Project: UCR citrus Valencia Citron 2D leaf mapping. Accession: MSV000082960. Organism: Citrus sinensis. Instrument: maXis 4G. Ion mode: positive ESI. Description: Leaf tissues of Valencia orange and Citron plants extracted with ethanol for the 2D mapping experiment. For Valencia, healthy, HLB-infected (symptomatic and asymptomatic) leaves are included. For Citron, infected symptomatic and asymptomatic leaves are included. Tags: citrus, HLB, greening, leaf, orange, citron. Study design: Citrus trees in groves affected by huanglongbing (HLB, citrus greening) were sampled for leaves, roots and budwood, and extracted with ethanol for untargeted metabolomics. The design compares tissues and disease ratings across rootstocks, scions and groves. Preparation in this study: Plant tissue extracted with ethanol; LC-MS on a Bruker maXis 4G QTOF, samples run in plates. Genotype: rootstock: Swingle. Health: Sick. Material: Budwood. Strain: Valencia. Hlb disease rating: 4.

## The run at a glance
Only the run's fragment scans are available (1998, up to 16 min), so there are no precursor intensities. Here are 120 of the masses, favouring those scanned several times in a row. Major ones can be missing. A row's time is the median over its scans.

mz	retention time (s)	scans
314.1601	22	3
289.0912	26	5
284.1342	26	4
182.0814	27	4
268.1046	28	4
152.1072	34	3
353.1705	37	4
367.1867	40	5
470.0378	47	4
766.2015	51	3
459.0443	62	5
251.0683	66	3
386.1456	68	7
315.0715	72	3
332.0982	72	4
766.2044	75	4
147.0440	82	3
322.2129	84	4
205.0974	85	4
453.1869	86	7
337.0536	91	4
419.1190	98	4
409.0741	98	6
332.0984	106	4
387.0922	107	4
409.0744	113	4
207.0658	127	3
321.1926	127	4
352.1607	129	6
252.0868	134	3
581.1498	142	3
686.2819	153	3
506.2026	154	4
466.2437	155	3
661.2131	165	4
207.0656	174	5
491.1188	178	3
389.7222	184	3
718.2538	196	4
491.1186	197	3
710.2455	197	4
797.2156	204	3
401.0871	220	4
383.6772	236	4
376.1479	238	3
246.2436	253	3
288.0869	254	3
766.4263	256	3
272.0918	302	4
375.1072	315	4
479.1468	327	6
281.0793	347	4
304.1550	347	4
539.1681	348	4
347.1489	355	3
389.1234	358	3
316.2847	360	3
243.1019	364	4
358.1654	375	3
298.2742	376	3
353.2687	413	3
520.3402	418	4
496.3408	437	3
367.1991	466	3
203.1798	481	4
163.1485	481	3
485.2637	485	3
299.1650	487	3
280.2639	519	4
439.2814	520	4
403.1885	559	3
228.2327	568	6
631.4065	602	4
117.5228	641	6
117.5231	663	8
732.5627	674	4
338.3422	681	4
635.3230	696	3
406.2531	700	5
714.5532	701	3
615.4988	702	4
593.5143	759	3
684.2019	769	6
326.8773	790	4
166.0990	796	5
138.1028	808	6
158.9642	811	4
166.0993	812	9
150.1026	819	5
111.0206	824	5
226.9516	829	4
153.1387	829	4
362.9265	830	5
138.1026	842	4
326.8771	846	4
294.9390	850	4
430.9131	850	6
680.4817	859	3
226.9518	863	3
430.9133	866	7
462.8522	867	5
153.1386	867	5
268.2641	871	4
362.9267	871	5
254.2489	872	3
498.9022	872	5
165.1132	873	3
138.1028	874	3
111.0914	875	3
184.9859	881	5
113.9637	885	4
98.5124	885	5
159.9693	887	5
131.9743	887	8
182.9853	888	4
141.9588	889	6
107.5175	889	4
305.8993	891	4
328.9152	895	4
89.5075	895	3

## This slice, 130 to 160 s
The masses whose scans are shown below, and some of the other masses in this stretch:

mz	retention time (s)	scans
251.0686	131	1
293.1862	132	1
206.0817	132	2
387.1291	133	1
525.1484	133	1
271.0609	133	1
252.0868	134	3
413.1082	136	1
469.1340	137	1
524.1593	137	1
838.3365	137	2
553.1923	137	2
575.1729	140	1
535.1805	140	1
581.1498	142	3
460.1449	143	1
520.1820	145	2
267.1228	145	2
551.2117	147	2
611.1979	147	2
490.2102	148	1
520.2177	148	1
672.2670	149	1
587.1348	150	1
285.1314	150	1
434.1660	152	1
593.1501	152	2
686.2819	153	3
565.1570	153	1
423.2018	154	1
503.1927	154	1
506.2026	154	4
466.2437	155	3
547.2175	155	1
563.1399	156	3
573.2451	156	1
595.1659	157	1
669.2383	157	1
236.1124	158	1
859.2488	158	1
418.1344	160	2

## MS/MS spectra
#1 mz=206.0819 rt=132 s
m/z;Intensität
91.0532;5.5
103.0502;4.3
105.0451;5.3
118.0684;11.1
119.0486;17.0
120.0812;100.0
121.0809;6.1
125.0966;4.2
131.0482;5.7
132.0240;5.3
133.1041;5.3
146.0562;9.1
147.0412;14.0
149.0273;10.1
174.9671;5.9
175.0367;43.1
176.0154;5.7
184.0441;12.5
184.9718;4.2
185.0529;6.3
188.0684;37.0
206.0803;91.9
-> Ion formula probably C11H12NO3+. A better scan would help confirm this.

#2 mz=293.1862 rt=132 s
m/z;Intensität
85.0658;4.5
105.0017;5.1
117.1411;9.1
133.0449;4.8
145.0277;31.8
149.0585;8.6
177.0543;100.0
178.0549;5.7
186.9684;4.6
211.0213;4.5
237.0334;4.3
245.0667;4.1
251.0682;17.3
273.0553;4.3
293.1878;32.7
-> C16H25N2O3+; most likely C16H24N2O3 as [M+H]+. No structure assigned. A better scan would help confirm this.
Peaks:
- 85.0658: C5H9O+
- 145.0277: C9H5O2+
- 177.0543: C10H9O3+
- 293.1878: C16H25N2O3+ precursor
Structure candidates for C16H24N2O3 [M+H]+, most likely first:
- 11% COc1cc(C=CC(=O)NCCCCCCN)ccc1O (in silico)
- 3% CNCCCCCNC(=O)C=Cc1ccc(O)c(OC)c1 (in silico)
- 86% none of these

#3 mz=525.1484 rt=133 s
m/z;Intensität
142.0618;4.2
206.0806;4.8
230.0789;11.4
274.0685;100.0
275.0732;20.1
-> [2M+Na]+ of C12H13NO5, probably n-carboxyacetyl-d-phenylalanine, O=C(O)CC(=O)NC(Cc1ccccc1)C(=O)O. Likely class: Carboxylic acids and derivatives. This ion alone may not settle the call.
Peaks:
- 206.0806: C11H12NO3+
- 230.0789: C11H13NNaO3+
- 274.0685: C12H13NNaO5+

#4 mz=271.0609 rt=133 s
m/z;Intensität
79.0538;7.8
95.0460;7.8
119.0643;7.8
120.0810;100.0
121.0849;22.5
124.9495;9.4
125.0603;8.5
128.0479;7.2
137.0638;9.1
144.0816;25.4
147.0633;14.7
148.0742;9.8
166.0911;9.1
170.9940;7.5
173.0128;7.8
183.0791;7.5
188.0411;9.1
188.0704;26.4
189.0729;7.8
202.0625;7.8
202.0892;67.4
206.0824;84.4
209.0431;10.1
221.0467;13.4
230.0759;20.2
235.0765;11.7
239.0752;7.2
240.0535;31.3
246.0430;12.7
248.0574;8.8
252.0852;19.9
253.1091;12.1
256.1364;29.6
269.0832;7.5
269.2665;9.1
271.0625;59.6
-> Fragments with one fitting formula: 120.0810 C8H10N+, 79.0538 C6H7+. Commonly read as 120.0810 (phenylalanine immonium), though other structures fit.

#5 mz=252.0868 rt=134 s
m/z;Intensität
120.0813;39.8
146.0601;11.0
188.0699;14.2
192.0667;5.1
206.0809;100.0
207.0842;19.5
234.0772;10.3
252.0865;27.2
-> Elutes with scan 3, and together they fit one molecule, C12H13NO5, as [2M+Na]+ there and [M+H]+ here. That would make the ion C12H14NO5+.
Peaks:
- 120.0813: C8H10N+
- 146.0601: C9H8NO+
- 188.0699: C11H10NO2+ loss of CH2O2 + H2O
- 192.0667: C10H10NO3+ loss of C2H4O2
- 206.0809: C11H12NO3+ loss of CH2O2
- 234.0772: C12H12NO4+ loss of H2O
- 252.0865: C12H14NO5+ precursor

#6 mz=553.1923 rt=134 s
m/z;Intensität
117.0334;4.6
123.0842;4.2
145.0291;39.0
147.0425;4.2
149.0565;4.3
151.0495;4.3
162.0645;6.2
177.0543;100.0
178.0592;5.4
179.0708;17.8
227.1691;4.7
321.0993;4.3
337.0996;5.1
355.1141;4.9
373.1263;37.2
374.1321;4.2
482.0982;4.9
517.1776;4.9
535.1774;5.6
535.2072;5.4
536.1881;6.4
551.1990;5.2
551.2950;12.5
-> Ion formula probably C26H33O13+. A better scan would help confirm this.
Peaks:
- 117.0334: C8H5O+
- 145.0291: C9H5O2+
- 177.0543: C10H9O3+
- 179.0708: C10H11O3+
- 337.0996: C9H21O13+

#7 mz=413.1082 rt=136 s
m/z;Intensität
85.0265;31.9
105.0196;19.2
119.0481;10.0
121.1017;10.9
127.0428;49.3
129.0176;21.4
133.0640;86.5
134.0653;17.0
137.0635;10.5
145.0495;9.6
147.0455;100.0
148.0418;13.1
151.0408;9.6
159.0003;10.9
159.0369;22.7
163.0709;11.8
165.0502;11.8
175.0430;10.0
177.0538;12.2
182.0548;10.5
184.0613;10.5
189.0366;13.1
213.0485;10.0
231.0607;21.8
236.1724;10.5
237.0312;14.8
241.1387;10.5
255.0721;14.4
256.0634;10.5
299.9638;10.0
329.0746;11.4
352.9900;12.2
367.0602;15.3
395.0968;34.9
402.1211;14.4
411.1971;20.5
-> Losses from the precursor: H2O to 395.0968. Fragments with one fitting formula: 121.1017 C9H13+.

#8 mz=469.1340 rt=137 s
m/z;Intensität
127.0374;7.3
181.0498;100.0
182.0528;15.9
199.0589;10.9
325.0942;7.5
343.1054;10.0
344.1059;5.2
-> Ion formula probably C19H26NaO12+. A better scan would help confirm this.
Peaks:
- 127.0374: C4H8NaO3+
- 181.0498: C9H9O4+
- 199.0589: C7H12NaO5+

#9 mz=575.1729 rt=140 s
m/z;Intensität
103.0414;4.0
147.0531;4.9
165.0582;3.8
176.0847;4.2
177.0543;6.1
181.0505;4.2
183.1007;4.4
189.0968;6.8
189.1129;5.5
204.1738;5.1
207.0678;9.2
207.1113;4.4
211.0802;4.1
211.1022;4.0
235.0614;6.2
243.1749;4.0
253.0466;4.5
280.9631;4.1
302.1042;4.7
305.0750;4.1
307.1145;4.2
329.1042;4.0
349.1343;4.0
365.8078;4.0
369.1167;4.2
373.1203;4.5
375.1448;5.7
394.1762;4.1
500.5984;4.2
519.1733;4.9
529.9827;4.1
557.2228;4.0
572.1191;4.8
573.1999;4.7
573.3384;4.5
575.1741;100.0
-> Ion formula probably C26H32NaO13+. This ion alone may not settle the call.

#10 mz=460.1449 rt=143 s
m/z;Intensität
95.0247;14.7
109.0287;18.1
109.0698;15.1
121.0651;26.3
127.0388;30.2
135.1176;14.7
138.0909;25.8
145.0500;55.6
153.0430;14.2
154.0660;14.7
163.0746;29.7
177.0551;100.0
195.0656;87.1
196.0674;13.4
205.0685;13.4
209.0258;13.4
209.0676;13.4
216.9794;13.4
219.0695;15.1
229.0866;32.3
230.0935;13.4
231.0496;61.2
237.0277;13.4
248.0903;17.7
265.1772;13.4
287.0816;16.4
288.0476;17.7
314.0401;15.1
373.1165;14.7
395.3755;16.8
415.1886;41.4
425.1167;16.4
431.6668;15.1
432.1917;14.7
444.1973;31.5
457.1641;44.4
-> Ion formula probably C19H26NO12+.
Peaks:
- 109.0287: C6H5O2+
- 121.0651: C8H9O+
- 127.0388: C6H7O3+
- 135.1176: C10H15+
- 145.0500: C6H9O4+
- 153.0430: C7H7NO3+•
- 154.0660: C11H8N+
- 177.0551: C10H9O3+
- 195.0656: C10H11O4+
- 209.0676: C10H11NO4+•
- 229.0866: C14H13O3+
- 230.0935: C14H14O3+•
- 231.0496: C9H11O7+
- 237.0277: C10H7NO6+•
- 288.0476: C11H12O9+•

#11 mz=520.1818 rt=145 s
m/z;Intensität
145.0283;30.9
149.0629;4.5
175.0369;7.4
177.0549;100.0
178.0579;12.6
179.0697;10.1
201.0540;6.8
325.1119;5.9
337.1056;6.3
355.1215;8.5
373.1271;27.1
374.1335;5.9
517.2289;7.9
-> Composition C25H30NO11+; not identified further. Likely class: Carboxylic acids and derivatives.
Peaks:
- 145.0283: C9H5O2+
- 177.0549: C10H9O3+
- 179.0697: C10H11O3+
- 201.0540: C12H9O3+
- 325.1119: C12H21O10+
- 373.1271: C20H21O7+

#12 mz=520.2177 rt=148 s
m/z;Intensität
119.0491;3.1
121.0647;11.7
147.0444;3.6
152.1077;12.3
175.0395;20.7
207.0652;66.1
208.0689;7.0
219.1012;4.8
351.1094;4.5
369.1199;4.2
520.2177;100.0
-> C26H34NO10+; most likely C26H33NO10 as [M+H]+. No structure assigned.
Peaks:
- 119.0491: C8H7O+
- 121.0647: C8H9O+
- 147.0444: C9H7O2+
- 152.1077: C9H14NO+
- 175.0395: C10H7O3+
- 207.0652: C11H11O4+
- 219.1012: C13H15O3+
- 351.1094: C17H19O8+
- 369.1199: C17H21O9+
- 520.2177: C26H34NO10+ precursor
Structure candidates for C26H33NO10 [M+H]+, most likely first:
- 21% CNCCc1ccc(OC2OC(COC(=O)C=Cc3cc(OC)c(O)c(OC)c3)C(O)C(O)C2O)cc1 (in silico)
- 79% none of these

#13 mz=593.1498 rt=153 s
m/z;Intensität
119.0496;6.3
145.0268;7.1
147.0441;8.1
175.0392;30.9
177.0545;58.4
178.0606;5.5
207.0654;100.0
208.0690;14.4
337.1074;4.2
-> C27H29O15+; most likely C27H28O15 as [M+H]+. No structure assigned. Likely class: Organooxygen compounds.
Peaks:
- 119.0496: C8H7O+
- 147.0441: C9H7O2+
- 175.0392: C10H7O3+
- 177.0545: C10H9O3+
- 207.0654: C11H11O4+
- 337.1074: C20H17O5+

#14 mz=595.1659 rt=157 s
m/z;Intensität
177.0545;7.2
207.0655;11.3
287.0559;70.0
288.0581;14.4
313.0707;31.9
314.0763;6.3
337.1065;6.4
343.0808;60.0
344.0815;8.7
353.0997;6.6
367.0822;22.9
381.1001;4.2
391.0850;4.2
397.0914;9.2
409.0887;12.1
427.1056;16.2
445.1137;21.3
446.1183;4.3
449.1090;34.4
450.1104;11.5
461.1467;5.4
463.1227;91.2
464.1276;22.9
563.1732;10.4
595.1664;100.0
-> Composition C27H31O15+; not identified further. Likely class: Flavonoids.
Peaks:
- 177.0545: C10H9O3+
- 207.0655: C11H11O4+
- 287.0559: C15H11O6+
- 313.0707: C17H13O6+
- 337.1065: C20H17O5+
- 343.0808: C18H15O7+
- 367.0822: C20H15O7+
- 397.0914: C21H17O8+
- 445.1137: C22H21O10+
- 449.1090: C21H21O11+
- 461.1467: C23H25O10+
- 463.1227: C22H23O11+
- 595.1664: C27H31O15+ precursor

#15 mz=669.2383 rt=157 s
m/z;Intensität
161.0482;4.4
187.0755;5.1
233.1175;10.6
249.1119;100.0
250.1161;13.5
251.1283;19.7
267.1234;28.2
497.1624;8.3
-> C31H41O16+; most likely C31H40O16 as [M+H]+. No structure assigned. Likely class: Lignan glycosides.
Peaks:
- 187.0755: C12H11O2+
- 233.1175: C14H17O3+
- 249.1119: C14H17O4+
- 251.1283: C14H19O4+
- 267.1234: C14H19O5+
Structure candidates for C31H40O16 [M+H]+, most likely first:
- 16% COc1cc(C2c3c(cc(OC)c(O)c3OC)CC(CO)C2COC2OC(COC(=O)CC(=O)O)C(O)C(O)C2O)cc(OC)c1O (in silico)
- 4% COc1cc(C2c3c(cc(OC)c(O)c3OC)CC(COC3OC(COC(=O)CC(=O)O)C(O)C(O)C3O)C2CO)cc(OC)c1O (in silico)
- 80% none of these

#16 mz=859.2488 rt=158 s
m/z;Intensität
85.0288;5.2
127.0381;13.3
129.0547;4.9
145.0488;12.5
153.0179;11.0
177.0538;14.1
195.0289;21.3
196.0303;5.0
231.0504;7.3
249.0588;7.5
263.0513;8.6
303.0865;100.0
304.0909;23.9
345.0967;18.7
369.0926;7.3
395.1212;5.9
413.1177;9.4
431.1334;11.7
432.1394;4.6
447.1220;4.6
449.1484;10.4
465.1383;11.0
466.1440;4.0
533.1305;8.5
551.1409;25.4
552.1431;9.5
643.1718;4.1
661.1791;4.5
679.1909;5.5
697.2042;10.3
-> C37H47O23+; most likely C37H46O23 as [M+H]+. No structure assigned. Likely class: Flavonoids.
Peaks:
- 85.0288: C4H5O2+
- 129.0547: C6H9O3+
- 145.0488: C6H9O4+
- 153.0179: C7H5O4+
- 195.0289: C9H7O5+
- 231.0504: C9H11O7+
- 303.0865: C16H15O6+
- 345.0967: C18H17O7+
- 413.1177: C29H17O3+
- 431.1334: C22H23O9+
- 447.1220: C29H19O5+
- 465.1383: C22H25O11+
- 533.1305: C25H25O13+
- 551.1409: C25H27O14+
- 643.1718: C24H35O20+
- 661.1791: C31H33O16+

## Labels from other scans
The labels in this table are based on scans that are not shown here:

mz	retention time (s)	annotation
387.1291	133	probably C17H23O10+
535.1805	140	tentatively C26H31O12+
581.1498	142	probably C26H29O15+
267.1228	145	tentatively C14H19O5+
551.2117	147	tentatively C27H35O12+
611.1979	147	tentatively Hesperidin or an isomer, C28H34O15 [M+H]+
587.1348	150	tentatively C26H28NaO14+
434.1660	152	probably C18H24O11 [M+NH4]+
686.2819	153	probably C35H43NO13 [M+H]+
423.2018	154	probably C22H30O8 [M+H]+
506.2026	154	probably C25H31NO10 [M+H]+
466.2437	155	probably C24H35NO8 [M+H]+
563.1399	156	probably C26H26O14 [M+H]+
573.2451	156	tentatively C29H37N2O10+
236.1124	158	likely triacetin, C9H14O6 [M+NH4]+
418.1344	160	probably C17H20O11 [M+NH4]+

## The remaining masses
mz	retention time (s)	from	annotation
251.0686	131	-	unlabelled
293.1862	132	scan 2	probably C16H24N2O3 [M+H]+
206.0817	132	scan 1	tentatively C11H12NO3+
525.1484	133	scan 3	likely n-carboxyacetyl-d-phenylalanine, C12H13NO5 [2M+Na]+
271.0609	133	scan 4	unlabelled
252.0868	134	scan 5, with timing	probably [M+H]+ of the molecule that gives 525.1484 (likely n-carboxyacetyl-d-phenylalanine)
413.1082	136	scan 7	unlabelled
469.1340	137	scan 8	tentatively C19H26NaO12+
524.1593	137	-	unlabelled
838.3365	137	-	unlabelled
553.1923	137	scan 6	tentatively C26H33O13+
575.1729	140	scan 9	tentatively C26H32NaO13+
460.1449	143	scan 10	tentatively C19H26NO12+
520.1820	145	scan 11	C25H30NO11+
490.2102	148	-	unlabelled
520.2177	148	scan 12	probably C26H33NO10 [M+H]+
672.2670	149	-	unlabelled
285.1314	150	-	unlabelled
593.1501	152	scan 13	probably C27H28O15 [M+H]+
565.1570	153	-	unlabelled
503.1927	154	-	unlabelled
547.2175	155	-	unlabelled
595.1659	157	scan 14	C27H31O15+
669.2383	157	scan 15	probably C31H40O16 [M+H]+
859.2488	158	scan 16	probably C37H46O23 [M+H]+

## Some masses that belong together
- At 133 s, 2 masses probably come from one molecule, likely n-carboxyacetyl-d-phenylalanine (C12H13NO5): 525.1484 [2M+Na]+ and 252.0868 [M+H]+.